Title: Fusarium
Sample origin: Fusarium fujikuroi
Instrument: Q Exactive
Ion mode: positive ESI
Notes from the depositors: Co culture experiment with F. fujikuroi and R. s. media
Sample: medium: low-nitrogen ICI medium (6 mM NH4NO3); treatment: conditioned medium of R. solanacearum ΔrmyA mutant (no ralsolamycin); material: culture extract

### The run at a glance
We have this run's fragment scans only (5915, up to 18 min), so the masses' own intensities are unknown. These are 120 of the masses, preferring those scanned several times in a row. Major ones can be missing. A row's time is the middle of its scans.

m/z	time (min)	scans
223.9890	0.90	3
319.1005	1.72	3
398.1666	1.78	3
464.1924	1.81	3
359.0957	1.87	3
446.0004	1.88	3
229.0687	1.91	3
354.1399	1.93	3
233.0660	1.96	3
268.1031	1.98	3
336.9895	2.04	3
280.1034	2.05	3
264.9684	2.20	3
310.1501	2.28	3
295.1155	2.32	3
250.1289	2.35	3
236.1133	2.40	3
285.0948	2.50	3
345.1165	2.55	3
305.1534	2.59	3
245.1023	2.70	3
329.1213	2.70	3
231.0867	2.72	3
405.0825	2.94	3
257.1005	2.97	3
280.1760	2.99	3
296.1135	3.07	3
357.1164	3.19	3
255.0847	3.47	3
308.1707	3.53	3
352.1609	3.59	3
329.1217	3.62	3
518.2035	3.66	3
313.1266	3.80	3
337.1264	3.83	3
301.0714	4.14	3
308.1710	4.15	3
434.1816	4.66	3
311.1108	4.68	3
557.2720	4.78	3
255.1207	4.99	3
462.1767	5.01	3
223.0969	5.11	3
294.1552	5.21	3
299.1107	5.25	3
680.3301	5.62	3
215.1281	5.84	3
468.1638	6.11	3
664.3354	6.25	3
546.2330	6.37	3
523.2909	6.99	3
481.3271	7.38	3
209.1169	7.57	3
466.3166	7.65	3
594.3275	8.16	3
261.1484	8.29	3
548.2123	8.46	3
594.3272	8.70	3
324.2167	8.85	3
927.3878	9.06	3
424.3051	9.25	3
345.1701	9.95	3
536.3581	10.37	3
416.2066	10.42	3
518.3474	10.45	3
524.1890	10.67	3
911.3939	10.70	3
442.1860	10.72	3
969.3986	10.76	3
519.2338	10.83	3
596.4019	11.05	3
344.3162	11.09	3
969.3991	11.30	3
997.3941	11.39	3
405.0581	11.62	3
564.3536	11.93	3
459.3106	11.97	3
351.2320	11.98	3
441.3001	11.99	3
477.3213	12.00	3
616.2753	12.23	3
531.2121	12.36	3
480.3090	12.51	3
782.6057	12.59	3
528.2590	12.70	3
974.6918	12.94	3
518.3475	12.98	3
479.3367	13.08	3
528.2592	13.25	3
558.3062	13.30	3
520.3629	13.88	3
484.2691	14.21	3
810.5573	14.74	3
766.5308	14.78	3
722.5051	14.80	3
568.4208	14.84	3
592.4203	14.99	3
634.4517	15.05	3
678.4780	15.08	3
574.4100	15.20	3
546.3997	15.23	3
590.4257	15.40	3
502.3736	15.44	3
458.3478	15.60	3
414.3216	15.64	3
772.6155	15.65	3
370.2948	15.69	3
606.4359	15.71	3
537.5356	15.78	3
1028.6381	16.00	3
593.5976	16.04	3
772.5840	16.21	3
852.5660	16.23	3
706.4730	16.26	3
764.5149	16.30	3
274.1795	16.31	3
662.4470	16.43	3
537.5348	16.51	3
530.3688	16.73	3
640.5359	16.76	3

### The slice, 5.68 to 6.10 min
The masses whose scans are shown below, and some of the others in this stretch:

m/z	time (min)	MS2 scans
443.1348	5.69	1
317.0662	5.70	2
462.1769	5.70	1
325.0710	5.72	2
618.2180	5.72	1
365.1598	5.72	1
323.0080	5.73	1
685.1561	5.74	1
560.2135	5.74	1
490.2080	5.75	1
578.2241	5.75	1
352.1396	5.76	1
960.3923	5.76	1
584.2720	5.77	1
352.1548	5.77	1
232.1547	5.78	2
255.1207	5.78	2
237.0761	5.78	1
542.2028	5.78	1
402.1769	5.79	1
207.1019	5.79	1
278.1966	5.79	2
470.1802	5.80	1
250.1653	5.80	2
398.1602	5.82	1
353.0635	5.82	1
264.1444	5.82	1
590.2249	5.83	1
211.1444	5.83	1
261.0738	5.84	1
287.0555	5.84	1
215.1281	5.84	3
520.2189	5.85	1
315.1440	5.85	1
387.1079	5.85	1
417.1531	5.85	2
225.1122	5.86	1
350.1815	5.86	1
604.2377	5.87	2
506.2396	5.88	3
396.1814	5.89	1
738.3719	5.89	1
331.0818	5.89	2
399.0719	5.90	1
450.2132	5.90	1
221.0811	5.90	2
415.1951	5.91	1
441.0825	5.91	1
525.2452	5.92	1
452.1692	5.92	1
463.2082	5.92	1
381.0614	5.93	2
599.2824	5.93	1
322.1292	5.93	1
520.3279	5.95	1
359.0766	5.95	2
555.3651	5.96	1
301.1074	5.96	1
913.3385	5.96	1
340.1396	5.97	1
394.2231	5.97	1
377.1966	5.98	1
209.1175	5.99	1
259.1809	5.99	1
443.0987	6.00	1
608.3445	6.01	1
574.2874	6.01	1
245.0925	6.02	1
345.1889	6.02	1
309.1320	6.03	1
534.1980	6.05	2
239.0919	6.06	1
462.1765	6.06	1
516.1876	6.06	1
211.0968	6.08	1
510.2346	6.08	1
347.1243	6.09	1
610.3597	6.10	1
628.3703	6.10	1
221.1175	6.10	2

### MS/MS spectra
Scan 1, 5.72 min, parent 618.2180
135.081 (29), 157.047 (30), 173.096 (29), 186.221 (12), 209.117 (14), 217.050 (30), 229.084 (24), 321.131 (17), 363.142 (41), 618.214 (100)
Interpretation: By mass alone: 135.081 C9H11O+. Formula: undetermined. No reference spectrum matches.

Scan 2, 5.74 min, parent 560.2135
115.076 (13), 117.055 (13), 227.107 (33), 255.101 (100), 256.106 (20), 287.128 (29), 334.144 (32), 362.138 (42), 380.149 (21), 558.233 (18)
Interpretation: By mass alone: 117.055 C5H9O3+, 115.076 C6H11O2+. Formula: undetermined. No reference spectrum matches.

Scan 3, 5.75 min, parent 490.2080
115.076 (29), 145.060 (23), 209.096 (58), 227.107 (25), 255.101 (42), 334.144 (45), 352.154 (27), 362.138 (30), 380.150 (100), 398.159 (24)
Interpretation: By mass alone: 115.076 C6H11O2+. Formula: undetermined. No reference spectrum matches.

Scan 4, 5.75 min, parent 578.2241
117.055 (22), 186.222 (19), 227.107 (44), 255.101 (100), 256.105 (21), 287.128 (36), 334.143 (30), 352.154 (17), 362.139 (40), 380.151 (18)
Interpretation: By mass alone: 117.055 C5H9O3+. Formula: undetermined. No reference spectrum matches.

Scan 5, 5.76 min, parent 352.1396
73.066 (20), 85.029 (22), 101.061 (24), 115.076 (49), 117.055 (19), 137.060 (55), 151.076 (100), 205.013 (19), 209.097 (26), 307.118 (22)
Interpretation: Tentative formulas, best first: C17H22NO7+, score 0.51. Assuming C17H22NO7+: fragments: 307.118 C16H19O6+, 209.097 C15H13O+, 151.076 C9H11O2+, 137.060 C8H9O2+, 117.055 C5H9O3+, 115.076 C6H11O2+, 101.061 C5H9O2+, 85.029 C4H5O2+, 73.066 C4H9O+. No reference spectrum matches.

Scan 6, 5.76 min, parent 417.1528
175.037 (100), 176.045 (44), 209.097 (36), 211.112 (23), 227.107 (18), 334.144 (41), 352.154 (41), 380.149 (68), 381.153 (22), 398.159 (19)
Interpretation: C20H26NaO8+; most likely C20H26O8 as [M+Na]+. No structure assigned. This scan alone may not settle the call. (p = 0.80).
Peak formulas, by exact mass: 175.037 C8H8NaO3+; 176.045 C8H9NaO3+•; 209.097 C15H13O+; 211.112 C15H15O+; 227.107 C15H15O2+; 352.154 C18H24O7+•; 380.149 C19H24O8+•

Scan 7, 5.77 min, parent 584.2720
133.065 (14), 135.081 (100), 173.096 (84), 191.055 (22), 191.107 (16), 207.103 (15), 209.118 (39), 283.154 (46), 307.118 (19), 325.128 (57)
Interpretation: By mass alone: 135.081 C9H11O+. Formula: undetermined. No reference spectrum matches.

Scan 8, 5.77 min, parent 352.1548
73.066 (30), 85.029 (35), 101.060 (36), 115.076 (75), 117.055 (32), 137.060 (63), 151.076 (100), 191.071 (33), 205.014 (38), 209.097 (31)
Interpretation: Tentative formulas, best first: C21H22NO4+, score 0.88. If right, neutral C21H21NO4, [M+H]+. Assuming C21H22NO4+: fragment formulas: 209.097 C15H13O+, 191.071 C11H11O3+, 151.076 C9H11O2+, 137.060 C8H9O2+, 117.055 C5H9O3+, 115.076 C6H11O2+, 101.060 C5H9O2+, 85.029 C4H5O2+, 73.066 C4H9O+. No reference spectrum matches.

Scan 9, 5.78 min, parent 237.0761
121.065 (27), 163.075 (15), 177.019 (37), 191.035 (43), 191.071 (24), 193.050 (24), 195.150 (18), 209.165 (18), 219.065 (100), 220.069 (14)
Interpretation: The ion is C12H13O5+. (p = 1.00).
Peak formulas, by exact mass: 121.065 C8H9O+; 163.075 C10H11O2+ (loss of C2H2O3); 177.019 C9H5O4+ (loss of C3H8O); 191.035 C10H7O4+ (loss of C2H6O); 191.071 C11H11O3+ (loss of CH2O2); 193.050 C10H9O4+ (loss of C2H4O); 219.065 C12H11O4+ (loss of H2O)

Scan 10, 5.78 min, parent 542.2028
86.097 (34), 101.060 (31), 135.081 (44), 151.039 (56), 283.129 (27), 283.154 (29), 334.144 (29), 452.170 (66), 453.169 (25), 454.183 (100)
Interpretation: By mass alone: 135.081 C9H11O+, 101.060 C5H9O2+, 86.097 C5H12N+. Formula: undetermined. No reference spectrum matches.

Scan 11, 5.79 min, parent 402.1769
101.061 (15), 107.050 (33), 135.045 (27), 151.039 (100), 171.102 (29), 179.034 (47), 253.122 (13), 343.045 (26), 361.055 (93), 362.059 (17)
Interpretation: By mass alone: 107.050 C7H7O+, 101.061 C5H9O2+. Formula: undetermined. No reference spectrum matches.

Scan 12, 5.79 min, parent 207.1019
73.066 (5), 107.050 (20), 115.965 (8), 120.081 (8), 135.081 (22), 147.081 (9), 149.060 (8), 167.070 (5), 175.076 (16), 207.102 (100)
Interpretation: Formula only (level 4): ion C12H15O3+; adduct uncertain.
Peak formulas, by exact mass: 73.066 C4H9O+; 107.050 C7H7O+; 135.081 C9H11O+ (loss of C3H4O2); 147.081 C10H11O+ (loss of C2H4O2); 149.060 C9H9O2+ (loss of C3H6O); 167.070 C9H11O3+ (loss of C3H4); 175.076 C11H11O2+ (loss of CH4O); 207.102 C12H15O3+ precursor

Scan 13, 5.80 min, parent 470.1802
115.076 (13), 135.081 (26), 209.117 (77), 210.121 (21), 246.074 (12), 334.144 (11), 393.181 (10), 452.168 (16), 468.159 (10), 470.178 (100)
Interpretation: By mass alone: 135.081 C9H11O+, 115.076 C6H11O2+. Tentative formulas, best first: C23H29NNaO8+, score 0.29; C20H33KNO9+, score 0.13. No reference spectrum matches.

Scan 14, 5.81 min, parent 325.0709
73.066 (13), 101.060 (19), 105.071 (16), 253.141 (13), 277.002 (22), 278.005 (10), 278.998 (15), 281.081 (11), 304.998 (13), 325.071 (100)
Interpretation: By mass alone: 105.071 C8H9+, 101.060 C5H9O2+. Formula: undetermined. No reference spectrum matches.

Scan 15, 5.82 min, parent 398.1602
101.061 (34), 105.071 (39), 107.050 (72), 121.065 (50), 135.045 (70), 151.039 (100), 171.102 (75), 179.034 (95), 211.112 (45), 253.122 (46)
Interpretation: Best ion formula, uncertain: C22H24NO6+. (p = 0.84).
Peak formulas, by exact mass: 101.061 C5H9O2+; 105.071 C8H9+; 107.050 C7H7O+; 121.065 C8H9O+; 135.045 C8H7O2+; 151.039 C8H7O3+; 171.102 C9H15O3+; 179.034 C9H7O4+; 211.112 C15H15O+; 253.122 C17H17O2+

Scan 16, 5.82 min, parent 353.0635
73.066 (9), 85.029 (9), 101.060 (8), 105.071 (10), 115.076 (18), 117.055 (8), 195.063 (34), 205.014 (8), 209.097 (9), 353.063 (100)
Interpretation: By mass alone: 117.055 C5H9O3+, 115.076 C6H11O2+, 105.071 C8H9+, 101.060 C5H9O2+, 85.029 C4H5O2+, 73.066 C4H9O+. Tentative formulas, best first: C17H14NaO7+, score 0.17. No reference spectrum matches.

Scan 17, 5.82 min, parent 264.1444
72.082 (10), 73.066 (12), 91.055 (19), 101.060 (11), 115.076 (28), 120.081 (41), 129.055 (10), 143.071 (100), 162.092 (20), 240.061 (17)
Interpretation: Best ion formula, uncertain: C11H22NO6+. (p = 0.61).
Peak formulas, by exact mass: 73.066 C4H9O+; 91.055 C7H7+; 101.060 C5H9O2+; 115.076 C6H11O2+; 129.055 C6H9O3+; 143.071 C7H11O3+; 162.092 C10H12NO+

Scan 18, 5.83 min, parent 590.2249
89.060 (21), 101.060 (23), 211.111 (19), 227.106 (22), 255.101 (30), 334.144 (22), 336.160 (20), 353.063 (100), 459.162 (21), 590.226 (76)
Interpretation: By mass alone: 101.060 C5H9O2+, 89.060 C4H9O2+. Formula: undetermined. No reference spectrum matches.

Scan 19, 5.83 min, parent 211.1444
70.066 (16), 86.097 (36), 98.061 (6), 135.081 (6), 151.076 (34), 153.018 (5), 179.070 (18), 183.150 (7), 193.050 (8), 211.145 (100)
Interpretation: C11H19N2O2+; most likely C11H18N2O2 as [M+H]+. No structure assigned. (p = 0.90).
Peak formulas, by exact mass: 70.066 C4H8N+; 86.097 C5H12N+; 98.061 C5H8NO+; 135.081 C9H11O+ (loss of C2H8N2O); 151.076 C9H11O2+ (loss of C2H8N2); 183.150 C10H19N2O+ (loss of CO); 211.145 C11H19N2O2+ precursor

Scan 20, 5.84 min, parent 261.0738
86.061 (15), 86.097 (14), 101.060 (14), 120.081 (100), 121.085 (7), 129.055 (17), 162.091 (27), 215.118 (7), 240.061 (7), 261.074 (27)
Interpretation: By mass alone: 129.055 C6H9O3+, 101.060 C5H9O2+, 86.097 C5H12N+, 86.061 C4H8NO+. Formula: undetermined. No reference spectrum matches.

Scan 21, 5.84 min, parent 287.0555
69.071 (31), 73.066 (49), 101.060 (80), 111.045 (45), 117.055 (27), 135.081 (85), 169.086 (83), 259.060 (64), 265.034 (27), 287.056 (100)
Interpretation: By mass alone: 117.055 C5H9O3+, 101.060 C5H9O2+. Formula: undetermined. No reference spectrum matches.

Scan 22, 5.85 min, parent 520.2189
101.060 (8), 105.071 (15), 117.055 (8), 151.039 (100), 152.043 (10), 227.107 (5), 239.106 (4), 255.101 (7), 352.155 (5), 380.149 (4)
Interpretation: By mass alone: 117.055 C5H9O3+, 105.071 C8H9+, 101.060 C5H9O2+. Formula: undetermined. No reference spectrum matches.

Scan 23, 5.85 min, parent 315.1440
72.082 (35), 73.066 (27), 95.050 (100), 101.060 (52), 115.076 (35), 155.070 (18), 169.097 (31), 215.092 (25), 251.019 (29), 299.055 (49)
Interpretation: By mass alone: 115.076 C6H11O2+, 101.060 C5H9O2+, 95.050 C6H7O+. Formula: undetermined. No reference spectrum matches.

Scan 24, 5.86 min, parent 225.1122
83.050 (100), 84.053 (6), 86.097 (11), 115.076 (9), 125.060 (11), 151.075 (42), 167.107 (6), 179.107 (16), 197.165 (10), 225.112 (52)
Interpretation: Formula C12H16O4 ([M+H]+), rings plus double bonds: 5. No structure assigned.
Peak formulas, by exact mass: 83.050 C5H7O+; 115.076 C6H11O2+; 125.060 C7H9O2+; 151.075 C9H11O2+ (loss of C3H6O2); 167.107 C10H15O2+ (loss of C2H2O2); 179.107 C11H15O2+ (loss of CH2O2); 225.112 C12H17O4+ precursor

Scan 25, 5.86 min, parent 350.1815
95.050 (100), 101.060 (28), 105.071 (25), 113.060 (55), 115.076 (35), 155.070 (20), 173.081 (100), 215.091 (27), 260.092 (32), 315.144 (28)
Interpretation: Best ion formula, uncertain: C15H28NO8+. This scan alone may not settle the call. (p = 0.68).
Peak formulas, by exact mass: 95.050 C6H7O+; 101.060 C5H9O2+; 105.071 C8H9+; 113.060 C6H9O2+; 115.076 C6H11O2+; 155.070 C8H11O3+; 173.081 C8H13O4+; 215.091 C10H15O5+; 315.144 C15H23O7+ (loss of H2O + NH3)

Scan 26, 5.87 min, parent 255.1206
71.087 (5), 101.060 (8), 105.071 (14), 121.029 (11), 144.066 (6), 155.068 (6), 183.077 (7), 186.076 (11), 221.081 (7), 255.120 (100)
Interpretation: Best ion formula, uncertain: C11H20NaO5+. This ion alone may not settle the call.

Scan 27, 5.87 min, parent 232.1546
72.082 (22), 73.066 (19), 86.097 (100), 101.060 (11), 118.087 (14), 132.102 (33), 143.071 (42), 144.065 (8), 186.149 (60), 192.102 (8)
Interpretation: The ion is C11H22NO4+. (p = 1.00). Likely class: Carboxylic acids and derivatives.
Peak formulas, by exact mass: 72.082 C4H10N+; 73.066 C4H9O+; 86.097 C5H12N+; 101.060 C5H9O2+; 118.087 C5H12NO2+; 132.102 C6H14NO2+; 143.071 C7H11O3+ (loss of C4H11NO); 144.065 C6H10NO3+ (loss of C5H12O); 186.149 C10H20NO2+ (loss of CH2O2)

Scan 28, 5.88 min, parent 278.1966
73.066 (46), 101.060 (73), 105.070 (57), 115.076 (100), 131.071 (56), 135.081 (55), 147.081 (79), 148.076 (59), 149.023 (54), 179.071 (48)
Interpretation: By mass alone: 131.071 C6H11O3+, 115.076 C6H11O2+, 101.060 C5H9O2+. Tentative formulas, best first: C13H28NO5+, score 0.40. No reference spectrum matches.

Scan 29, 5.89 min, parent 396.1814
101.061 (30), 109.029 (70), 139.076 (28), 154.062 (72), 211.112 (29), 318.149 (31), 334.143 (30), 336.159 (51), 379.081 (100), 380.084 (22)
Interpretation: By mass alone: 109.029 C6H5O2+, 101.061 C5H9O2+. Formula: undetermined. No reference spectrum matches.

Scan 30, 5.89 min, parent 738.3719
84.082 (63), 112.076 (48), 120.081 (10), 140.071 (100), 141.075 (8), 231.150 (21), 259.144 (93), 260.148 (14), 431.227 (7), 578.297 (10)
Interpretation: By mass alone: 140.071 C7H10NO2+, 120.081 C8H10N+, 112.076 C6H10NO+, 84.082 C5H10N+. Formula: undetermined. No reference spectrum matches.

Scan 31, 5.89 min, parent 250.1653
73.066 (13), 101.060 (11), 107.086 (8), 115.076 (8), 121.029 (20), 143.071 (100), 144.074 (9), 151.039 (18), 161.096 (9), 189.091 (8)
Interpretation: Best ion formula, uncertain: C11H24NO5+. Much of the strong signal is not assigned to this ion.

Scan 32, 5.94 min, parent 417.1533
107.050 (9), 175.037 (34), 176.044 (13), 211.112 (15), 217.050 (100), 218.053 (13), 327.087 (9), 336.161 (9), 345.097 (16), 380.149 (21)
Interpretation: By mass alone: 107.050 C7H7O+. Formula: undetermined. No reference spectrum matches.

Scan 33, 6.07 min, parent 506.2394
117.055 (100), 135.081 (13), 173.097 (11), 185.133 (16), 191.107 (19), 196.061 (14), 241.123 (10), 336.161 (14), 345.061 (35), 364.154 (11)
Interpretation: By mass alone: 135.081 C9H11O+, 117.055 C5H9O3+. Formula: undetermined. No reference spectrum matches.

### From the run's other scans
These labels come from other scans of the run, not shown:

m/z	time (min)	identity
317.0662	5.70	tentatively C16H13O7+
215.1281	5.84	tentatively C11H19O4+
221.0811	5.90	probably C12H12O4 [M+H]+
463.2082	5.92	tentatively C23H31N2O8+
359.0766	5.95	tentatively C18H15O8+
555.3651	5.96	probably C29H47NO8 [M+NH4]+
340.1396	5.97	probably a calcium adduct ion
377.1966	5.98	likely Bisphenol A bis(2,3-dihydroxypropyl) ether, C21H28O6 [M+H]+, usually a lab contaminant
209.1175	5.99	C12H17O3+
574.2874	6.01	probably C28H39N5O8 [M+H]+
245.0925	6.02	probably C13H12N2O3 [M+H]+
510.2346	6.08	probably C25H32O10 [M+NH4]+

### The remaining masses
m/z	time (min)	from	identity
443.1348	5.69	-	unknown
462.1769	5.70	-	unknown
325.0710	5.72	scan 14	unknown
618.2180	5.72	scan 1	unknown
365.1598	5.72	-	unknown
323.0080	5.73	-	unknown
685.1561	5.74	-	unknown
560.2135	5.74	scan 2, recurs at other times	unknown (perhaps background, or a peak's tail)
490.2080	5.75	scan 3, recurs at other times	unknown (perhaps background, or a peak's tail)
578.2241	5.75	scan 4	unknown
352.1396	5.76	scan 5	unknown
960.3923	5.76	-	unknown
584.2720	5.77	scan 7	unknown
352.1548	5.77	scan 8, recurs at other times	unknown (perhaps background, or a peak's tail)
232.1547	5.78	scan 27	C11H22NO4+
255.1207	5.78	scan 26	tentatively C11H20NaO5+
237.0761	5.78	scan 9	C12H13O5+
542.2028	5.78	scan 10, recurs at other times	unknown (perhaps background, or a peak's tail)
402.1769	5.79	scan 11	unknown
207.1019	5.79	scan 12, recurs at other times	C12H15O3+ (perhaps background, or a peak's tail)
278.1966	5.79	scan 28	unknown
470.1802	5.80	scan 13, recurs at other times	unknown (perhaps background, or a peak's tail)
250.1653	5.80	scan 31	tentatively C11H24NO5+ (the spectrum may be mixed)
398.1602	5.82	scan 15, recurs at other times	tentatively C22H24NO6+ (perhaps background, or a peak's tail)
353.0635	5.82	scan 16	unknown
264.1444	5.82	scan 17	tentatively C11H22NO6+
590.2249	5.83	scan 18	unknown
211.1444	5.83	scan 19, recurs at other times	probably C11H18N2O2 [M+H]+ (perhaps background, or a peak's tail)
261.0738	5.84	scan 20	unknown
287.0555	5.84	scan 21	unknown
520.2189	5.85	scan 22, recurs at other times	unknown (perhaps background, or a peak's tail)
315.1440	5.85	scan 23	unknown
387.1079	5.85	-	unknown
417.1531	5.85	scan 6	probably C20H26O8 [M+Na]+
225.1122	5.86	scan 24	probably C12H16O4 [M+H]+
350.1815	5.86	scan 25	tentatively C15H28NO8+
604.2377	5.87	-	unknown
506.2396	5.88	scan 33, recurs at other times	unknown (perhaps background, or a peak's tail)
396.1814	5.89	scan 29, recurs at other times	unknown (perhaps background, or a peak's tail)
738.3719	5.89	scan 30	unknown
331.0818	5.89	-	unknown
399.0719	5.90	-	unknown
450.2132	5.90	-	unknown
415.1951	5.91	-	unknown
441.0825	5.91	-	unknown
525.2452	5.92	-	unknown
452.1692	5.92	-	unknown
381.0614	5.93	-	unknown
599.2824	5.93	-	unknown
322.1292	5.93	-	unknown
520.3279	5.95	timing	probably [M+H-H2O]+ of the molecule that gives 555.3651 (C29H47NO8)
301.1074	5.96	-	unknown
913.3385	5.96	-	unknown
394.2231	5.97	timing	probably [M+NH4]+ of the molecule that gives 377.1966 (likely Bisphenol A bis(2,3-dihydroxypropyl) ether), usually a lab contaminant
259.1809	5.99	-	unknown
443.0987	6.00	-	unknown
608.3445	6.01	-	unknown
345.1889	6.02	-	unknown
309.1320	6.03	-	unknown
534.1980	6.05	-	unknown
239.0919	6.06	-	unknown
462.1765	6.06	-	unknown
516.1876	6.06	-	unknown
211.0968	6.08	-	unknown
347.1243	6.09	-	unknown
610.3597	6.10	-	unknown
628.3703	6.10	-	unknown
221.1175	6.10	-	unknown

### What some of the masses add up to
- At 5.96 min, 2 masses probably come from one molecule, C29H47NO8: 555.3651 [M+NH4]+ and 520.3279 [M+H-H2O]+.
- At 5.98 min, 2 masses probably come from one molecule, likely Bisphenol A bis(2,3-dihydroxypropyl) ether (C21H28O6), usually a lab contaminant: 377.1966 [M+H]+ and 394.2231 [M+NH4]+.